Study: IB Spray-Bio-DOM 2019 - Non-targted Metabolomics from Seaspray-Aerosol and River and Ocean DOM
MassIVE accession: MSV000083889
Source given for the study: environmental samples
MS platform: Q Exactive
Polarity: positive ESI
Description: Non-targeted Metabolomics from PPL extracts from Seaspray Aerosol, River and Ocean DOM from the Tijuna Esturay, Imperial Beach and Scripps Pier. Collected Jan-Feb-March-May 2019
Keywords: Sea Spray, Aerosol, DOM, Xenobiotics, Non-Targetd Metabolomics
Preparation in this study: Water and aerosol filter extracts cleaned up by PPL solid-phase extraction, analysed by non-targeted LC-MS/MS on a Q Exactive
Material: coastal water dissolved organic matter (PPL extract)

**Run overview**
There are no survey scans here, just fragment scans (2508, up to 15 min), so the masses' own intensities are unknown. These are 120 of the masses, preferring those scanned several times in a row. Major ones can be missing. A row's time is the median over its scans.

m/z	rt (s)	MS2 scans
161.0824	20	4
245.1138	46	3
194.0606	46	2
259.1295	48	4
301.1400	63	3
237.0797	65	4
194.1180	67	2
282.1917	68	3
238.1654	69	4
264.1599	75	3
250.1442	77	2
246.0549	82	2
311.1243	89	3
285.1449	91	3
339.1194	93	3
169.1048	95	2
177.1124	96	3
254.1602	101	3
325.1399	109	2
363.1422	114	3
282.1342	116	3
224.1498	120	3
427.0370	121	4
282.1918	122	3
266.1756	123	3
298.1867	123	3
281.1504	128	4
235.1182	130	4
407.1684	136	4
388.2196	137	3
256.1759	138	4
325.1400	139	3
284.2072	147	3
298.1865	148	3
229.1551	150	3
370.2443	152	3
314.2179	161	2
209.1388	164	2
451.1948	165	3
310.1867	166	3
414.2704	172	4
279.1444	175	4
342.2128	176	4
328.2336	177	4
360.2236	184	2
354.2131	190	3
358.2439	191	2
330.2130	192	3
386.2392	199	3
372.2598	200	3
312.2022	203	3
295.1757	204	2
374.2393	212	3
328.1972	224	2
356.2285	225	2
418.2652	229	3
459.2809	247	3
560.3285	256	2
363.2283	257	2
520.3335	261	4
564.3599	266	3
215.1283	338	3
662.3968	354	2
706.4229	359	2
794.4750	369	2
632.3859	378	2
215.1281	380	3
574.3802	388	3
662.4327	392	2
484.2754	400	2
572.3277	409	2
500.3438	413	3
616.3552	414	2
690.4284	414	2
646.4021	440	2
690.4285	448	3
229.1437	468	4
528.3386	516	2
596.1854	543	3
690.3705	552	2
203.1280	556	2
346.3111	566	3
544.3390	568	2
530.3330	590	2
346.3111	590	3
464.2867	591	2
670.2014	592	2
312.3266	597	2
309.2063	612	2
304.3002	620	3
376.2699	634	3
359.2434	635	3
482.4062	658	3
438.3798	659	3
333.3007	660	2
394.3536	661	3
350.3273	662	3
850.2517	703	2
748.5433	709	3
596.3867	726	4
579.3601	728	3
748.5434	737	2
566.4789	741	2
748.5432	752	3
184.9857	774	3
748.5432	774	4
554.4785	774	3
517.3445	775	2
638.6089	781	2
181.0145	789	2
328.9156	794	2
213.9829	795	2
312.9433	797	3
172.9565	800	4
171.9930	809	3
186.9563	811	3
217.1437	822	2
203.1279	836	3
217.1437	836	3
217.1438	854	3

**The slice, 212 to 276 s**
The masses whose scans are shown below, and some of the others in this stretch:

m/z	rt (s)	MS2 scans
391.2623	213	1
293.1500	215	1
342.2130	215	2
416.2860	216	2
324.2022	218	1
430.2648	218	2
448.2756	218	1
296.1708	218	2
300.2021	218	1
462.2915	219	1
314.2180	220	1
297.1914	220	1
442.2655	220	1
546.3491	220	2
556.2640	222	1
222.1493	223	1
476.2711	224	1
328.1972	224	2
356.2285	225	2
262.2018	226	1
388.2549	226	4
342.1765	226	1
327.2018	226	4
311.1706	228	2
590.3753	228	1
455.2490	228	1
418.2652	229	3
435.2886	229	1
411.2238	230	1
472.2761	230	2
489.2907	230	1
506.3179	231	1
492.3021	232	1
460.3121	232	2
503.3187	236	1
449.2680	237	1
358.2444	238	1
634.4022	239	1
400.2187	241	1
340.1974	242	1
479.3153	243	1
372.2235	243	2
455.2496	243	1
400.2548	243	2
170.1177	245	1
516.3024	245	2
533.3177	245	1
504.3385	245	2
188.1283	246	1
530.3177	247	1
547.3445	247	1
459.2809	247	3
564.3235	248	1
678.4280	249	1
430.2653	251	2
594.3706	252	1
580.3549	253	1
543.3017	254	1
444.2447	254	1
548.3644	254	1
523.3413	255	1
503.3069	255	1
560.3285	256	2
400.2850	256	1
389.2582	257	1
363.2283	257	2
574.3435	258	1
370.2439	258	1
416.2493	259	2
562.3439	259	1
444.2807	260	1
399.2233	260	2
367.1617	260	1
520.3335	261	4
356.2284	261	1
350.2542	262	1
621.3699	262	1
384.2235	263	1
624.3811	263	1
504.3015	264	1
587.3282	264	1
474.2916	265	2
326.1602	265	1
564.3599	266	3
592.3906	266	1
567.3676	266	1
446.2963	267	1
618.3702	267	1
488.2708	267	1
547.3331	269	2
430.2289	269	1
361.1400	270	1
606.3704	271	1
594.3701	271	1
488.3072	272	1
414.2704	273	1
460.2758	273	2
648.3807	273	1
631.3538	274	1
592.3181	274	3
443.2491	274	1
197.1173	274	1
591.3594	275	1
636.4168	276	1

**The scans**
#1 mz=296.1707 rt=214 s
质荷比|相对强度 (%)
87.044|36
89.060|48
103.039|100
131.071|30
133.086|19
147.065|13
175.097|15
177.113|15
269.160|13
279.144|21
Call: [M+NH4]+ of C12H22O7; best candidate, uncertain: 1,4,7,10,13,16-hexaoxacyclooctadecan-2-one, O=C1COCCOCCOCCOCCOCCO1.
Structure candidates for C12H22O7 [M+NH4]+, most likely first: 1,4,7,10,13,16-hexaoxacyclooctadecan-2-one, O=C1COCCOCCOCCOCCOCCO1 0.66 | none of these 0.34
Assigned peaks: 87.044 = C4H7O2+ | 89.060 = C4H9O2+ | 103.039 = C4H7O3+ (C8H19NO4 lost) | 131.071 = C6H11O3+ (C6H15NO4 lost) | 147.065 = C6H11O4+ (C6H15NO3 lost) | 175.097 = C8H15O4+ (C4H11NO3 lost) | 177.113 = C8H17O4+ (C4H9NO3 lost) | 269.160 = C11H25O7+ (HCN lost) | 279.144 = C12H23O7+ (NH3 lost)

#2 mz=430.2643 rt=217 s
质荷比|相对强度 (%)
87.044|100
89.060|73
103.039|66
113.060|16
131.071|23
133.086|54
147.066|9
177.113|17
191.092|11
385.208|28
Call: Ion C18H40NO10+, likely [M+NH4]+ of C18H36O10; structure open.
Assigned peaks: 87.044 = C4H7O2+ | 89.060 = C4H9O2+ | 103.039 = C4H7O3+ | 113.060 = C6H9O2+ | 131.071 = C6H11O3+ | 147.066 = C6H11O4+ | 177.113 = C8H17O4+ | 191.092 = C8H15O5+ | 385.208 = C16H33O10+ (C2H7N lost)

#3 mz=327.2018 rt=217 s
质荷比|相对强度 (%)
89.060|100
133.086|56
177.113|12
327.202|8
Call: [M+H]+ of C14H30O8; a weak lead is heptaethylene glycol, OCCOCCOCCOCCOCCOCCOCCO or something close to it.
Structure candidates for C14H30O8 [M+H]+, most likely first: heptaethylene glycol, OCCOCCOCCOCCOCCOCCOCCO 0.14 | none of these 0.86
Assigned peaks: 89.060 = C4H9O2+ | 177.113 = C8H17O4+ (C6H14O4 lost) | 327.202 = C14H31O8+ precursor

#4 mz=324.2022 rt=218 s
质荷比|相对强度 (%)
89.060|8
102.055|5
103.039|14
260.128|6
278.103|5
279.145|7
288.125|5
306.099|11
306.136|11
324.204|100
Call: Tentative composition C14H30NO7+. Another ion of the same compound would help confirm this.

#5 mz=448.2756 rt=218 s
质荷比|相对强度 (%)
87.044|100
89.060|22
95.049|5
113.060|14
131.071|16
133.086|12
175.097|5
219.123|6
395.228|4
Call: Tentative composition C18H42NO11+.
Assigned peaks: 87.044 = C4H7O2+ | 89.060 = C4H9O2+ | 95.049 = C6H7O+ | 113.060 = C6H9O2+ | 131.071 = C6H11O3+ | 175.097 = C8H15O4+ | 219.123 = C10H19O5+ | 395.228 = C18H35O9+ (2 H2O + NH3 lost)

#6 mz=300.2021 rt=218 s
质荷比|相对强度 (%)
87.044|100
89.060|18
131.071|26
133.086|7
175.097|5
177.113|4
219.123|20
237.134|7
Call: Ion C12H30NO7+, likely [M+NH4]+ of C12H26O7; structure open.
Structure candidates for C12H26O7 [M+NH4]+, most likely first: COC(COCCOCCOCCOCCO)OC 0.27 | none of these 0.73
Assigned peaks: 87.044 = C4H7O2+ | 89.060 = C4H9O2+ | 131.071 = C6H11O3+ | 219.123 = C10H19O5+ | 237.134 = C10H21O6+

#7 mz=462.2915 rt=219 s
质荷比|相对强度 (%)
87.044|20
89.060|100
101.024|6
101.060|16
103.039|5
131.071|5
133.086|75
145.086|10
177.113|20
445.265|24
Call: Ion C19H44NO11+, likely [M+NH4]+ of C19H40O11; structure open.
Structure candidates for C19H40O11 [M+NH4]+, most likely first: OCCOCCOCCOCCOCCOCCOCCOCCOCC(O)CO (in silico) 0.08 | OCCOCCOCCOCCOCCOCCOCCOCCOCCOCO 0.03 | none of these 0.89
Assigned peaks: 87.044 = C4H7O2+ | 89.060 = C4H9O2+ | 101.024 = C4H5O3+ | 101.060 = C5H9O2+ | 103.039 = C4H7O3+ | 131.071 = C6H11O3+ | 145.086 = C7H13O3+ | 177.113 = C8H17O4+ | 445.265 = C19H41O11+ (NH3 lost)

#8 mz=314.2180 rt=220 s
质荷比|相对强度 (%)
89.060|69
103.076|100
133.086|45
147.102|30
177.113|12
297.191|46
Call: Likely hexaethylene glycol monomethyl ether, COCCOCCOCCOCCOCCOCCO (C13H28O7, [M+NH4]+).
Structure candidates for C13H28O7 [M+NH4]+, most likely first: hexaethylene glycol monomethyl ether, COCCOCCOCCOCCOCCOCCO 0.80 | none of these 0.20
Assigned peaks: 89.060 = C4H9O2+ | 103.076 = C5H11O2+ from *CCOCCOC | 147.102 = C7H15O3+ from *CCOCCOCCOC | 297.191 = C13H29O7+ (NH3 lost)

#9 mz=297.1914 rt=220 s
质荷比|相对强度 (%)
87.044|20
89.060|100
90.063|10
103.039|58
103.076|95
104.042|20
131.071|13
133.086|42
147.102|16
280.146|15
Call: Appears at about the same time as scan 8, and the two masses fit one molecule, C13H28O7, as [M+NH4]+ there and [M+H]+ here. [M+H]+ of C13H28O7; best candidate, uncertain: hexaethylene glycol monomethyl ether, COCCOCCOCCOCCOCCOCCO. Likely class: Organooxygen compounds.
Structure candidates for C13H28O7 [M+H]+, most likely first: hexaethylene glycol monomethyl ether, COCCOCCOCCOCCOCCOCCO 0.53 | none of these 0.47
Assigned peaks: 87.044 = C4H7O2+ | 89.060 = C4H9O2+ | 103.039 = C4H7O3+ | 103.076 = C5H11O2+ (C8H18O5 lost) | 131.071 = C6H11O3+ | 147.102 = C7H15O3+ (C6H14O4 lost)

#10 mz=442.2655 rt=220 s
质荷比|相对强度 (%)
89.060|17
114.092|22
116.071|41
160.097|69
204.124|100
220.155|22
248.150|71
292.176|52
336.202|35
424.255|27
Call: Tentative composition C19H40NO10+.
Assigned peaks: 89.060 = C4H9O2+ | 114.092 = C6H12NO+ | 116.071 = C5H10NO2+ | 160.097 = C7H14NO3+ | 204.124 = C9H18NO4+ | 220.155 = C10H22NO4+ | 248.150 = C11H22NO5+ (C8H18O5 lost) | 292.176 = C13H26NO6+ (C6H14O4 lost) | 336.202 = C15H30NO7+ (C4H10O3 lost) | 424.255 = C19H38NO9+ (H2O lost)

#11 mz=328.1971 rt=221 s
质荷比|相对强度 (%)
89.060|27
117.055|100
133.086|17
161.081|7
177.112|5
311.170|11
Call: Likely COC(=O)COCCOCCOCCOCCOCCO (C13H26O8, [M+NH4]+).
Structure candidates for C13H26O8 [M+NH4]+, most likely first: COC(=O)COCCOCCOCCOCCOCCO 0.73 | none of these 0.27
Assigned peaks: 89.060 = C4H9O2+ from *CCOCCO | 117.055 = C5H9O3+ | 161.081 = C7H13O4+ | 177.112 = C8H17O4+ from *CCOCCOCCOCCO | 311.170 = C13H27O8+ (NH3 lost)

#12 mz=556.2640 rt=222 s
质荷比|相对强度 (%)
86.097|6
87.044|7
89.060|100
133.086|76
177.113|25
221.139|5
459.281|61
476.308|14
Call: [M+NH4]+ of C20H42O14S; best candidate, uncertain: O=S(=O)(O)OCCOCCOCCOCCOCCOCCOCCOCCOCCOCCO.
Structure candidates for C20H42O14S [M+NH4]+, most likely first: O=S(=O)(O)OCCOCCOCCOCCOCCOCCOCCOCCOCCOCCO 0.65 | none of these 0.35
Assigned peaks: 87.044 = C4H7O2+ | 89.060 = C4H9O2+ | 177.113 = C8H17O4+ | 221.139 = C10H21O5+ | 459.281 = C20H43O11+ (H3NO3S lost)

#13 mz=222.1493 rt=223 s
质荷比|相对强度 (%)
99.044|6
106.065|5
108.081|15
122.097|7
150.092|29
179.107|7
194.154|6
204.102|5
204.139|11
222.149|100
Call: Ion formula C13H20NO2+; adduct and structure open.
Assigned peaks: 99.044 = C5H7O2+ (C8H13N lost) | 106.065 = C7H8N+ (C6H12O2 lost) | 108.081 = C7H10N+ (C6H10O2 lost) | 122.097 = C8H12N+ (C5H8O2 lost) | 150.092 = C9H12NO+ (C4H8O lost) | 179.107 = C11H15O2+ (C2H5N lost) | 194.154 = C12H20NO+ (CO lost) | 204.139 = C13H18NO+ (H2O lost) | 222.149 = C13H20NO2+ precursor

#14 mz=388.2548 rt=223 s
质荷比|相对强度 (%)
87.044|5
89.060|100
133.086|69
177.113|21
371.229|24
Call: [M+NH4]+ of C16H34O9; best candidate, uncertain: Octaethylene glycol, OCCOCCOCCOCCOCCOCCOCCOCCO.
Structure candidates for C16H34O9 [M+NH4]+, most likely first: Octaethylene glycol, OCCOCCOCCOCCOCCOCCOCCOCCO 0.59 | none of these 0.41
Assigned peaks: 87.044 = C4H7O2+ | 89.060 = C4H9O2+ | 177.113 = C8H17O4+ | 371.229 = C16H35O9+ (NH3 lost)

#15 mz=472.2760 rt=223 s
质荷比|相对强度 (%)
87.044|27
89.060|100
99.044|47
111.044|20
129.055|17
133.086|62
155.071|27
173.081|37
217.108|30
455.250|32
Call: Ion C20H42NO11+, likely [M+NH4]+ of C20H38O11; structure open.
Structure candidates for C20H38O11 [M+NH4]+, most likely first: OCCOCCOCCOCCOC1COC2C(OCCOCCOCCO)COC12 (in silico) 0.12 | OCCOCCOCCOCCOC=COC=COCCOCCOCCOCCO (in silico) 0.03 | none of these 0.85
Assigned peaks: 87.044 = C4H7O2+ | 89.060 = C4H9O2+ | 99.044 = C5H7O2+ | 111.044 = C6H7O2+ | 129.055 = C6H9O3+ | 155.071 = C8H11O3+ | 173.081 = C8H13O4+ | 217.108 = C10H17O5+ | 455.250 = C20H39O11+ (NH3 lost)

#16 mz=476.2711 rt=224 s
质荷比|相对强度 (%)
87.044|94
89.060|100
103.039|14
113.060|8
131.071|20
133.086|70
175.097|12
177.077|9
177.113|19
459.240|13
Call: Ion C19H42NO12+, likely [M+NH4]+ of C19H38O12; structure open.
Assigned peaks: 87.044 = C4H7O2+ | 89.060 = C4H9O2+ | 103.039 = C4H7O3+ | 113.060 = C6H9O2+ | 131.071 = C6H11O3+ | 175.097 = C8H15O4+ | 177.077 = C7H13O5+ | 177.113 = C8H17O4+

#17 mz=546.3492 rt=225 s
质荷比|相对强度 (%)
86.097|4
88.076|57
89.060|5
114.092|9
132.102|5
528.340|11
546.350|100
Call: Ion C24H52NO12+, likely [M+H]+ of C24H51NO12; structure open.
Structure candidates for C24H51NO12 [M+H]+, most likely first: NCCOCCOCCOCCOCCOCCOCCOCCOCCOCCOCCOCCO 0.17 | OCCNCCOCCOCCOCCOCCOCCOCCOCCOCCOCCOCCO (in silico) 0.04 | none of these 0.79
Assigned peaks: 86.097 = C5H12N+ | 88.076 = C4H10NO+ | 89.060 = C4H9O2+ | 114.092 = C6H12NO+ | 132.102 = C6H14NO2+ | 528.340 = C24H50NO11+ (H2O lost) | 546.350 = C24H52NO12+ precursor

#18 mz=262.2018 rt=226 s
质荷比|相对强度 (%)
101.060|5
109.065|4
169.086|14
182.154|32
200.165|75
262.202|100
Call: Ion formula C13H28NO4+; adduct and structure open.
Assigned peaks: 101.060 = C5H9O2+ (C8H19NO2 lost) | 109.065 = C7H9O+ | 182.154 = C11H20NO+ | 200.165 = C11H22NO2+ (C2H6O2 lost) | 262.202 = C13H28NO4+ precursor

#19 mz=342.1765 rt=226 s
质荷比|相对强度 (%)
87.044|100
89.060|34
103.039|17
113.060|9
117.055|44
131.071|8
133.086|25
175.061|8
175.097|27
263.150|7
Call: Tentative composition C13H28NO9+.
Assigned peaks: 87.044 = C4H7O2+ | 89.060 = C4H9O2+ | 103.039 = C4H7O3+ | 113.060 = C6H9O2+ | 117.055 = C5H9O3+ | 131.071 = C6H11O3+ | 175.061 = C7H11O5+ | 175.097 = C8H15O4+ (C5H13NO5 lost) | 263.150 = C12H23O6+ (CH5NO3 lost)

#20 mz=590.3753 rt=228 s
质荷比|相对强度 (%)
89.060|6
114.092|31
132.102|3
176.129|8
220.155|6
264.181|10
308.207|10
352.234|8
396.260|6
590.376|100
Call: Tentative composition C26H56NO13+.
Structure candidates for C26H55NO13 [M+H]+, most likely first: OCCOCCOCCOCCOCCOCCNCCOCCOCCOCCOCCOCCOCCO 0.06 | NCCOCCOCCOCCOCCOCCOCCOCCOCCOCCOCCOCCOCCO 0.05 | none of these 0.89
Assigned peaks: 89.060 = C4H9O2+ | 114.092 = C6H12NO+ | 132.102 = C6H14NO2+ | 176.129 = C8H18NO3+ | 220.155 = C10H22NO4+ | 264.181 = C12H26NO5+ | 308.207 = C14H30NO6+ | 352.234 = C16H34NO7+ | 396.260 = C18H38NO8+ (C8H18O5 lost) | 590.376 = C26H56NO13+ precursor

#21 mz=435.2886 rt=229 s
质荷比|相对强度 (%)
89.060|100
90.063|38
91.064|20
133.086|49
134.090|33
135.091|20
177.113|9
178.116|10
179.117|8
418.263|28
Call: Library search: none. No confident formula. Losses from the precursor: NH3 to 418.263. Small ions: 89.060 C4H9O2+.

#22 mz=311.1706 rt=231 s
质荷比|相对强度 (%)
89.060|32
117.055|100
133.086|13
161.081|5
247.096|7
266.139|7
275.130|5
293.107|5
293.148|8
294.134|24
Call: Appears at about the same time as scan 11, and the two masses fit one molecule, C13H26O8, as [M+NH4]+ there and [M+H]+ here. [M+H]+ of C13H26O8; a weak lead is COC(=O)COCCOCCOCCOCCOCCO or something close to it.
Structure candidates for C13H26O8 [M+H]+, most likely first: COC(=O)COCCOCCOCCOCCOCCO 0.21 | none of these 0.79
Assigned peaks: 89.060 = C4H9O2+ | 117.055 = C5H9O3+ (C8H18O5 lost) | 161.081 = C7H13O4+ (C6H14O4 lost)

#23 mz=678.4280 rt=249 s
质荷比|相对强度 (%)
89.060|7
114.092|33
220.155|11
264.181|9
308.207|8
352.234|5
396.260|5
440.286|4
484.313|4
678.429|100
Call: Tentative composition C30H64NO15+.
Structure candidates for C30H63NO15 [M+H]+, most likely first: OCCOCCOCCOCCOCCOCCOCCNCCOCCOCCOCCOCCOCCOCCOCCO 0.12 | OCCOCCOCCOCCOCCN(CCOCCOCCOCCOCCO)CCOCCOCCOCCOCCO (in silico) 0.03 | none of these 0.85
Assigned peaks: 89.060 = C4H9O2+ | 114.092 = C6H12NO+ | 220.155 = C10H22NO4+ | 264.181 = C12H26NO5+ | 308.207 = C14H30NO6+ | 352.234 = C16H34NO7+ | 396.260 = C18H38NO8+ | 440.286 = C20H42NO9+ | 484.313 = C22H46NO10+ (C8H18O5 lost) | 678.429 = C30H64NO15+ precursor

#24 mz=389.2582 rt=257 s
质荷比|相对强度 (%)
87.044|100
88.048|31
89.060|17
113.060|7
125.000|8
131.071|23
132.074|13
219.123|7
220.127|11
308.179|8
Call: Ion C16H38NO9+, likely [M+NH4]+ of C16H34O9; structure open. The selected precursor is its M+1 isotope peak.

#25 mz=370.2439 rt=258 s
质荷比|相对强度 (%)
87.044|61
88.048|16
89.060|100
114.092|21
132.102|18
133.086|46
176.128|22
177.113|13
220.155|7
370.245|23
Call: Ion formula C16H36NO8+; adduct and structure open.
Assigned peaks: 87.044 = C4H7O2+ | 89.060 = C4H9O2+ | 114.092 = C6H12NO+ | 132.102 = C6H14NO2+ | 176.128 = C8H18NO3+ (C8H18O5 lost) | 177.113 = C8H17O4+ (C8H19NO4 lost) | 220.155 = C10H22NO4+ (C6H14O4 lost) | 370.245 = C16H36NO8+ precursor

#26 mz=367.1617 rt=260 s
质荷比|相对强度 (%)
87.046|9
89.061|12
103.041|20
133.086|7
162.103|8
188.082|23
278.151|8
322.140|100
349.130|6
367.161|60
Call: Tentative composition C16H23N4O6+.
Assigned peaks: 162.103 = C9H12N3+ | 188.082 = C10H10N3O+ (C6H13NO5 lost) | 278.151 = C14H20N3O3+ (C2H3NO3 lost) | 322.140 = C15H20N3O5+ (CH3NO lost) | 367.161 = C16H23N4O6+ precursor

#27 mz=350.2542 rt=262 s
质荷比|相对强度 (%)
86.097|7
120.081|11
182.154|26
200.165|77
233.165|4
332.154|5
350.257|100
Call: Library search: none. Ranked ion formulas (unconfirmed): C17H36NO6+, score 0.65. If C17H36NO6+: assigned ions: 200.165 C11H22NO2+, 182.154 C11H20NO+.

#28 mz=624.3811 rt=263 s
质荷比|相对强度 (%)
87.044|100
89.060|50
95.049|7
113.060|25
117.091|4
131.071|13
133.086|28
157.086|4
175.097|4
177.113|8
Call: Tentative composition C26H58NO15+. Another ion of the same compound would help confirm this.
Assigned peaks: 87.044 = C4H7O2+ | 89.060 = C4H9O2+ | 95.049 = C6H7O+ | 113.060 = C6H9O2+ | 117.091 = C6H13O2+ | 131.071 = C6H11O3+ | 157.086 = C8H13O3+ | 175.097 = C8H15O4+ | 177.113 = C8H17O4+

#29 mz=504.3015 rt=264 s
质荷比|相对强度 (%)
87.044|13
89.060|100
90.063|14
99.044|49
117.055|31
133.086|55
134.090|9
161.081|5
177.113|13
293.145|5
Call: Ion C21H46NO12+, likely [M+NH4]+ of C21H42O12; structure open.
Assigned peaks: 87.044 = C4H7O2+ | 89.060 = C4H9O2+ | 99.044 = C5H7O2+ | 117.055 = C5H9O3+ | 161.081 = C7H13O4+ | 177.113 = C8H17O4+

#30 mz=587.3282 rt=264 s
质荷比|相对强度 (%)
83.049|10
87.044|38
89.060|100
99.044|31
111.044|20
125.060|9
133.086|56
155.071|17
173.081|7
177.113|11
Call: Ion formula C26H51O14+; adduct and structure open.
Assigned peaks: 83.049 = C5H7O+ | 87.044 = C4H7O2+ | 89.060 = C4H9O2+ | 99.044 = C5H7O2+ | 111.044 = C6H7O2+ | 125.060 = C7H9O2+ | 155.071 = C8H11O3+ | 173.081 = C8H13O4+ | 177.113 = C8H17O4+

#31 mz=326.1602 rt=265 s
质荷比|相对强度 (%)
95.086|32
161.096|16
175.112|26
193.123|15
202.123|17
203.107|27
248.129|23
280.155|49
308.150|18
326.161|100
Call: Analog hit: 3-Pyrrolidineacetic acid, 2-carboxy-4-[(1Z,3E,5R)-5-carboxy-1-methyl-1,3-hexadien-1-yl]-, (2S,3S,4S)- | CC(=CC=CC(C)C(=O)O)C1CNC(C(=O)O)C1CC(=O)O | [M+H]+ | delta +14.0157 | +CH2. Likely C16H23NO6, observed as [M+H]+. Treat the relationship as a lead only.
Assigned peaks: 95.086 = C7H11+ | 161.096 = C11H13O+ (C5H11NO5 lost) | 175.112 = C12H15O+ (C4H9NO5 lost) | 193.123 = C12H17O2+ (C4H7NO4 lost) | 202.123 = C13H16NO+ (C3H8O5 lost) | 203.107 = C13H15O2+ (C3H9NO4 lost) | 248.129 = C14H18NO3+ (C2H6O3 lost) | 280.155 = C15H22NO4+ (CH2O2 lost) | 308.150 = C16H22NO5+ (H2O lost) | 326.161 = C16H24NO6+ precursor

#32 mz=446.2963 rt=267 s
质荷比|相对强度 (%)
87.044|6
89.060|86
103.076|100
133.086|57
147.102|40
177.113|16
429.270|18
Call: Ion C19H44NO10+, likely [M+NH4]+ of C19H40O10; structure open.
Structure candidates for C19H40O10 [M+NH4]+, most likely first: nonaethylene glycol monomethyl ether, COCCOCCOCCOCCOCCOCCOCCOCCOCCO 0.50 | none of these 0.50
Assigned peaks: 87.044 = C4H7O2+ | 89.060 = C4H9O2+ | 103.076 = C5H11O2+ | 147.102 = C7H15O3+ | 177.113 = C8H17O4+ | 429.270 = C19H41O10+ (NH3 lost)

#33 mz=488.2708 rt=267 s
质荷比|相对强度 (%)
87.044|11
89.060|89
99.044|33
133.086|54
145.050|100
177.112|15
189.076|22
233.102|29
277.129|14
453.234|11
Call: Ion C20H42NO12+, likely [M+NH4]+ of C20H38O12; structure open.
Structure candidates for C20H38O12 [M+NH4]+, most likely first: O=C(O)CCC(=O)OCCOCCOCCOCCOCCOCCOCCOCCO (in silico) 0.19 | none of these 0.81
Assigned peaks: 87.044 = C4H7O2+ | 89.060 = C4H9O2+ | 99.044 = C5H7O2+ | 145.050 = C6H9O4+ | 177.112 = C8H17O4+ | 189.076 = C8H13O5+ | 233.102 = C10H17O6+ | 453.234 = C20H37O11+ (H2O + NH3 lost)

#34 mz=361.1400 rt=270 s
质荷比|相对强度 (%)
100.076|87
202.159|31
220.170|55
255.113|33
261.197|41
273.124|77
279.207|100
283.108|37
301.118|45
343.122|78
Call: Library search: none. No confident formula. Losses from the precursor: C2H4O2 to 301.118. Small ions: 100.076 C5H10NO+.

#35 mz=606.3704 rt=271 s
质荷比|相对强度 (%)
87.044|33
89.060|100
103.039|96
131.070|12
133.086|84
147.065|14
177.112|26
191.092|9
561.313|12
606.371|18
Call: Ion C26H56NO14+, likely [M+NH4]+ of C26H52O14; structure open.
Structure candidates for C26H52O14 [M+NH4]+, most likely first: CCOC(=O)COCCOCCOCCOCCOCCOCCOCCOCCOCCOCCOCCO (in silico) 0.11 | COC(=O)CCOCCOCCOCCOCCOCCOCCOCCOCCOCCOCCOCCO 0.06 | none of these 0.83
Assigned peaks: 87.044 = C4H7O2+ | 89.060 = C4H9O2+ | 103.039 = C4H7O3+ | 131.070 = C6H11O3+ | 147.065 = C6H11O4+ | 177.112 = C8H17O4+ | 191.092 = C8H15O5+ | 561.313 = C24H49O14+ (C2H7N lost) | 606.371 = C26H56NO14+ precursor

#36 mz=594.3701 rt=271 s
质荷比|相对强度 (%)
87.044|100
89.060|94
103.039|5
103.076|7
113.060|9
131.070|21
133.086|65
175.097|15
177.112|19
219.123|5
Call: Ion C25H56NO14+, likely [M+NH4]+ of C25H52O14; structure open.
Assigned peaks: 87.044 = C4H7O2+ | 89.060 = C4H9O2+ | 103.039 = C4H7O3+ | 103.076 = C5H11O2+ | 113.060 = C6H9O2+ | 131.070 = C6H11O3+ | 175.097 = C8H15O4+ | 177.112 = C8H17O4+ | 219.123 = C10H19O5+

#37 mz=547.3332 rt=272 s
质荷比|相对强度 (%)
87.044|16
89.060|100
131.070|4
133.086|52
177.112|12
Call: Likely dodecaethylene glycol, OCCOCCOCCOCCOCCOCCOCCOCCOCCOCCOCCOCCO (C24H50O13, [M+H]+).
Structure candidates for C24H50O13 [M+H]+, most likely first: dodecaethylene glycol, OCCOCCOCCOCCOCCOCCOCCOCCOCCOCCOCCOCCO 0.84 | none of these 0.16
Assigned peaks: 87.044 = C4H7O2+ | 89.060 = C4H9O2+ from *CCOCCO | 131.070 = C6H11O3+ | 177.112 = C8H17O4+ from *CCOCCOCCOCCO

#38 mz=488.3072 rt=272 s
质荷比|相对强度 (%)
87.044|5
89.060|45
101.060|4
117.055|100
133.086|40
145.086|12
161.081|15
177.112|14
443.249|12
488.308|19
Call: Ion formula C21H46NO11+; adduct and structure open. Likely class: Carboxylic acids and derivatives.
Assigned peaks: 87.044 = C4H7O2+ | 89.060 = C4H9O2+ | 101.060 = C5H9O2+ | 117.055 = C5H9O3+ | 145.086 = C7H13O3+ | 161.081 = C7H13O4+ | 177.112 = C8H17O4+ | 443.249 = C19H39O11+ (C2H7N lost) | 488.308 = C21H46NO11+ precursor

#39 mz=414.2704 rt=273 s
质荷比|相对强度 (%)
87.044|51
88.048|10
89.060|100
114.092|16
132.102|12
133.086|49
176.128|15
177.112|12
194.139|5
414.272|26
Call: Ion formula C18H40NO9+; adduct and structure open.
Assigned peaks: 87.044 = C4H7O2+ | 89.060 = C4H9O2+ | 176.128 = C8H18NO3+ | 177.112 = C8H17O4+ | 194.139 = C8H20NO4+ | 414.272 = C18H40NO9+ precursor

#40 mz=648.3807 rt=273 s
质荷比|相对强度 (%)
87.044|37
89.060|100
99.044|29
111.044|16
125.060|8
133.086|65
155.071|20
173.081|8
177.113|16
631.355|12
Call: Ion C28H58NO15+, likely [M+NH4]+ of C28H54O15; structure open.
Structure candidates for C28H54O15 [M+NH4]+, most likely first: OCCOCCOCCOCCOCCOCCOC1COC2C(OCCOCCOCCOCCOCCO)COC12 (in silico) 0.14 | none of these 0.86
Assigned peaks: 87.044 = C4H7O2+ | 89.060 = C4H9O2+ | 99.044 = C5H7O2+ | 111.044 = C6H7O2+ | 125.060 = C7H9O2+ | 155.071 = C8H11O3+ | 173.081 = C8H13O4+ | 177.113 = C8H17O4+ | 631.355 = C28H55O15+ (NH3 lost)

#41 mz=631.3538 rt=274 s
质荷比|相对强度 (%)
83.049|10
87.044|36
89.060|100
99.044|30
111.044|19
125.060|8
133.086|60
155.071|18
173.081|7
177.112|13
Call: Elutes with scan 40, and together they fit one molecule, C28H54O15, as [M+NH4]+ there and [M+H]+ here. The ion is then C28H55O15+.
Assigned peaks: 83.049 = C5H7O+ | 87.044 = C4H7O2+ | 89.060 = C4H9O2+ | 99.044 = C5H7O2+ | 111.044 = C6H7O2+ | 125.060 = C7H9O2+ | 155.071 = C8H11O3+ | 173.081 = C8H13O4+ | 177.112 = C8H17O4+

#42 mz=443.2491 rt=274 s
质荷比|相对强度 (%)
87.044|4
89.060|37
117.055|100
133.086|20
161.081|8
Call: Ion C19H39O11+, likely [M+H]+ of C19H38O11; structure open.
Structure candidates for C19H38O11 [M+H]+, most likely first: COC(=O)COCCOCCOCCOCCOCCOCCOCCOCCO 0.43 | O=C(O)CCOCCOCCOCCOCCOCCOCCOCCOCCO 0.10 | none of these 0.47
Assigned peaks: 87.044 = C4H7O2+ | 89.060 = C4H9O2+ | 117.055 = C5H9O3+ | 161.081 = C7H13O4+

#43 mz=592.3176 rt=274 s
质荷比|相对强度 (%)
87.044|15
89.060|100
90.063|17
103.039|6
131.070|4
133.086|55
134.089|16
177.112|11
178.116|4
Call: Tentative composition C24H50NO15+.
Assigned peaks: 87.044 = C4H7O2+ | 89.060 = C4H9O2+ | 103.039 = C4H7O3+ | 131.070 = C6H11O3+ | 177.112 = C8H17O4+

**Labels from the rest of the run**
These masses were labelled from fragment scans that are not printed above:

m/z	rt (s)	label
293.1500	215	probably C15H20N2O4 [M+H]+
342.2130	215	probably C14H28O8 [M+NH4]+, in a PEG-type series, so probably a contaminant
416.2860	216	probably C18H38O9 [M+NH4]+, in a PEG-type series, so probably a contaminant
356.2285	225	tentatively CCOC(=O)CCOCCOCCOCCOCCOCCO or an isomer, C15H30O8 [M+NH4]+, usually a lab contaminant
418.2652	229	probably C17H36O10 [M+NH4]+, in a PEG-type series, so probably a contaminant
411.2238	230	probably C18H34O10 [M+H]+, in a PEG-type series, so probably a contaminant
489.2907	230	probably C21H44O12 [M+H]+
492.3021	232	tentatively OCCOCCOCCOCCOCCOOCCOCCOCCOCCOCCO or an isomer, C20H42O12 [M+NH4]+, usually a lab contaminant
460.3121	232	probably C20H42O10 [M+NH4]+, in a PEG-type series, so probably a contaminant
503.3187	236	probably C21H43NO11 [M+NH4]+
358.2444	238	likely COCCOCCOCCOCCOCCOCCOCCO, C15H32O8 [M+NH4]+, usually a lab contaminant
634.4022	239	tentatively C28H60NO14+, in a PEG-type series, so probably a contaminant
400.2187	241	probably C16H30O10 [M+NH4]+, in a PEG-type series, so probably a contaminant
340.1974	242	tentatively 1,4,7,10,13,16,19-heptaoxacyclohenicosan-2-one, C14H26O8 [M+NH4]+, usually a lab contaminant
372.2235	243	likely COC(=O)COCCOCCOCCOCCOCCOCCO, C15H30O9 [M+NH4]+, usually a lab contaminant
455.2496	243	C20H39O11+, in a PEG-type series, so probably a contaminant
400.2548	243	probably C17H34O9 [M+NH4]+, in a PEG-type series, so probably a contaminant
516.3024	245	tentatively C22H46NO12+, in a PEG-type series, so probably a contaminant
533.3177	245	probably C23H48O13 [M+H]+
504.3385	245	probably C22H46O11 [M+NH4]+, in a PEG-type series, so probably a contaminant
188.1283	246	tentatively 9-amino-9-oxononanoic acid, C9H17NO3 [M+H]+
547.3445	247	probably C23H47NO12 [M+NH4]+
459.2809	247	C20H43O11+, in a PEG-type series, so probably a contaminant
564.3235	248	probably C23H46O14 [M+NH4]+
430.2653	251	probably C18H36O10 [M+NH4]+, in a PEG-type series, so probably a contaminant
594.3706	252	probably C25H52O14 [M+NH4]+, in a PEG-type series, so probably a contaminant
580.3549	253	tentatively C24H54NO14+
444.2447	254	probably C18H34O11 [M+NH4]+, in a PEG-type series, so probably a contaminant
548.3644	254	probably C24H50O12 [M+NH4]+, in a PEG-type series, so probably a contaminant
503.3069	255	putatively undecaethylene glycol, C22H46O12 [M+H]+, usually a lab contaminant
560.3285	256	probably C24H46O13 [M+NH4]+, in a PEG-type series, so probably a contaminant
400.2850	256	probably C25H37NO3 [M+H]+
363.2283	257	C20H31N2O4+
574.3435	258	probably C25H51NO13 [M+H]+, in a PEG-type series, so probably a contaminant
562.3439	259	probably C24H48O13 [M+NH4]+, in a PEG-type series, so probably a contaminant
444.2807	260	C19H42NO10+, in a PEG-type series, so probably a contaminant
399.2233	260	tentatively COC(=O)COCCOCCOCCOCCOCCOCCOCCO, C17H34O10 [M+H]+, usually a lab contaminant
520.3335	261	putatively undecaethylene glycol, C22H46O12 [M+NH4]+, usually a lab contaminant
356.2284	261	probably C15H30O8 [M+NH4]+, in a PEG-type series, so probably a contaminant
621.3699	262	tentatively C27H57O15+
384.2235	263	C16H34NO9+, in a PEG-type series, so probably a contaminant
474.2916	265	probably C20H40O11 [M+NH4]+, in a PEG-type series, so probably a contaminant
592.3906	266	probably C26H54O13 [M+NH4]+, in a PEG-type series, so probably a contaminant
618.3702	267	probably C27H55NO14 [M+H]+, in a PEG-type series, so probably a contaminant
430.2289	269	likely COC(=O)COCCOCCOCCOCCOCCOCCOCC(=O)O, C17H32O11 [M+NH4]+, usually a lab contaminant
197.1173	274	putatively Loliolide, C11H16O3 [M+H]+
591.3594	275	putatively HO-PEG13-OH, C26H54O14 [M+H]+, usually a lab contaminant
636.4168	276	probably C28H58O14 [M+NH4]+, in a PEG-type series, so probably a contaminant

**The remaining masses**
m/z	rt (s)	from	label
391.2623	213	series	probably a PEG-type polymer or detergent, in a series with steps of C2H4O
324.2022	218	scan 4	tentatively C14H30NO7+
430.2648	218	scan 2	probably C18H36O10 [M+NH4]+, in a PEG-type series, so probably a contaminant
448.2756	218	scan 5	tentatively C18H42NO11+
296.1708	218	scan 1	tentatively 1,4,7,10,13,16-hexaoxacyclooctadecan-2-one, C12H22O7 [M+NH4]+, usually a lab contaminant
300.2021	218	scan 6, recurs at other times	probably C12H26O7 [M+NH4]+ (perhaps background, or a peak's tail)
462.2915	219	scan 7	probably C19H40O11 [M+NH4]+, in a PEG-type series, so probably a contaminant
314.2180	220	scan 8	likely hexaethylene glycol monomethyl ether, C13H28O7 [M+NH4]+, usually a lab contaminant
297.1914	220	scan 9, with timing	probably [M+H]+ of the molecule that gives 314.2180 (likely hexaethylene glycol monomethyl ether), usually a lab contaminant
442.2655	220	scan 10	tentatively C19H40NO10+, in a PEG-type series, so probably a contaminant
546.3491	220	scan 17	probably C24H51NO12 [M+H]+, in a PEG-type series, so probably a contaminant
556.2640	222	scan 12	tentatively O=S(=O)(O)OCCOCCOCCOCCOCCOCCOCCOCCOCCOCCO, C20H42O14S [M+NH4]+, usually a lab contaminant
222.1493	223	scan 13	C13H20NO2+
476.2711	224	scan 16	probably C19H38O12 [M+NH4]+
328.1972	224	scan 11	likely COC(=O)COCCOCCOCCOCCOCCO, C13H26O8 [M+NH4]+, usually a lab contaminant
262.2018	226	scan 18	C13H28NO4+
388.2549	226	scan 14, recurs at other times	tentatively Octaethylene glycol, C16H34O9 [M+NH4]+, usually a lab contaminant (perhaps background, or a peak's tail)
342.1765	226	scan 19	tentatively C13H28NO9+
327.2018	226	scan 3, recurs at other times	tentatively heptaethylene glycol or an isomer, C14H30O8 [M+H]+, usually a lab contaminant (perhaps background, or a peak's tail)
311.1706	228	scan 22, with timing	probably [M+H]+ of the molecule that gives 328.1972 (likely COC(=O)COCCOCCOCCOCCOCCO), usually a lab contaminant
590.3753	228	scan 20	tentatively C26H56NO13+, in a PEG-type series, so probably a contaminant
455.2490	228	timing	probably [M+H]+ of the molecule that gives 472.2761 (C20H38O11), in a PEG-type series, so probably a contaminant
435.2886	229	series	probably a PEG-type polymer or detergent, in a series with steps of C2H4O
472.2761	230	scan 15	probably C20H38O11 [M+NH4]+, in a PEG-type series, so probably a contaminant
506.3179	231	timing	probably [M+NH4]+ of the molecule that gives 489.2907 (C21H44O12)
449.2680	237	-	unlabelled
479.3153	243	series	probably a PEG-type polymer or detergent, in a series with steps of C2H4O
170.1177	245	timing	probably [M+H-H2O]+ of the molecule that gives 188.1283 (tentatively 9-amino-9-oxononanoic acid)
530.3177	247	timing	probably [M+H]+ of the molecule that gives 547.3445 (C23H47NO12)
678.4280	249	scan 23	tentatively C30H64NO15+, in a PEG-type series, so probably a contaminant
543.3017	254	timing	probably [M+H]+ of the molecule that gives 560.3285 (C24H46O13), in a PEG-type series, so probably a contaminant
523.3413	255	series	probably a PEG-type polymer or detergent, in a series with steps of C2H4O
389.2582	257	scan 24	perhaps an isotope peak of C16H38NO9+
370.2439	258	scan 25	C16H36NO8+
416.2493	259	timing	probably [M+NH4]+ of the molecule that gives 399.2233 (tentatively COC(=O)COCCOCCOCCOCCOCCOCCOCCO), usually a lab contaminant
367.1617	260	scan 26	tentatively C16H23N4O6+
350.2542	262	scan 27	unlabelled
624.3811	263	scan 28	tentatively C26H58NO15+
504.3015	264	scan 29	probably C21H42O12 [M+NH4]+, in a PEG-type series, so probably a contaminant
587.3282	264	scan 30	C26H51O14+, in a PEG-type series, so probably a contaminant
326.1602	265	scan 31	probably C16H23NO6 [M+H]+
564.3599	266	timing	probably [M+NH4]+ of the molecule that gives 547.3331 (likely dodecaethylene glycol), usually a lab contaminant
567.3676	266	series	probably a PEG-type polymer or detergent, in a series with steps of C2H4O
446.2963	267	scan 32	probably C19H40O10 [M+NH4]+, in a PEG-type series, so probably a contaminant
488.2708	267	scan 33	probably C20H38O12 [M+NH4]+, in a PEG-type series, so probably a contaminant
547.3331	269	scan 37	likely dodecaethylene glycol, C24H50O13 [M+H]+, usually a lab contaminant
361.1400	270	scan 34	unlabelled
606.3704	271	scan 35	probably C26H52O14 [M+NH4]+, in a PEG-type series, so probably a contaminant
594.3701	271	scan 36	probably C25H52O14 [M+NH4]+, in a PEG-type series, so probably a contaminant
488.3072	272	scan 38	C21H46NO11+, in a PEG-type series, so probably a contaminant
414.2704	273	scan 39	C18H40NO9+
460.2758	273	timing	probably [M+NH4]+ of the molecule that gives 443.2491 (C19H38O11), in a PEG-type series, so probably a contaminant
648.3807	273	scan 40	probably C28H54O15 [M+NH4]+, in a PEG-type series, so probably a contaminant
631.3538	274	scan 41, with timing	probably [M+H]+ of the molecule that gives 648.3807 (C28H54O15), in a PEG-type series, so probably a contaminant
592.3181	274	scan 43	tentatively C24H50NO15+
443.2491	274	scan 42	probably C19H38O11 [M+H]+, in a PEG-type series, so probably a contaminant

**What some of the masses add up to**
- At 220 s, 2 masses probably come from one molecule, likely hexaethylene glycol monomethyl ether (C13H28O7), usually a lab contaminant: 314.2180 [M+NH4]+ and 297.1914 [M+H]+.
- At 224 s, 2 masses probably come from one molecule, likely COC(=O)COCCOCCOCCOCCOCCO (C13H26O8), usually a lab contaminant: 328.1972 [M+NH4]+ and 311.1706 [M+H]+.
- At 230 s, 2 masses probably come from one molecule, C20H38O11, in a PEG-type series, so probably a contaminant: 472.2761 [M+NH4]+ and 455.2490 [M+H]+.
- At 230 s, 2 masses probably come from one molecule, C21H44O12: 489.2907 [M+H]+ and 506.3179 [M+NH4]+.
- At 246 s, 2 masses probably come from one molecule, tentatively 9-amino-9-oxononanoic acid (C9H17NO3): 188.1283 [M+H]+ and 170.1177 [M+H-H2O]+.
- At 247 s, 2 masses probably come from one molecule, C23H47NO12: 547.3445 [M+NH4]+ and 530.3177 [M+H]+.
- At 256 s, 2 masses probably come from one molecule, C24H46O13, in a PEG-type series, so probably a contaminant: 560.3285 [M+NH4]+ and 543.3017 [M+H]+.
- At 260 s, 2 masses probably come from one molecule, tentatively COC(=O)COCCOCCOCCOCCOCCOCCOCCO (C17H34O10), usually a lab contaminant: 399.2233 [M+H]+ and 416.2493 [M+NH4]+.
- At 269 s, 2 masses probably come from one molecule, likely dodecaethylene glycol (C24H50O13), usually a lab contaminant: 547.3331 [M+H]+ and 564.3599 [M+NH4]+.
- At 273 s, 2 masses probably come from one molecule, C28H54O15, in a PEG-type series, so probably a contaminant: 648.3807 [M+NH4]+ and 631.3538 [M+H]+.
- At 274 s, 2 masses probably come from one molecule, C19H38O11, in a PEG-type series, so probably a contaminant: 443.2491 [M+H]+ and 460.2758 [M+NH4]+.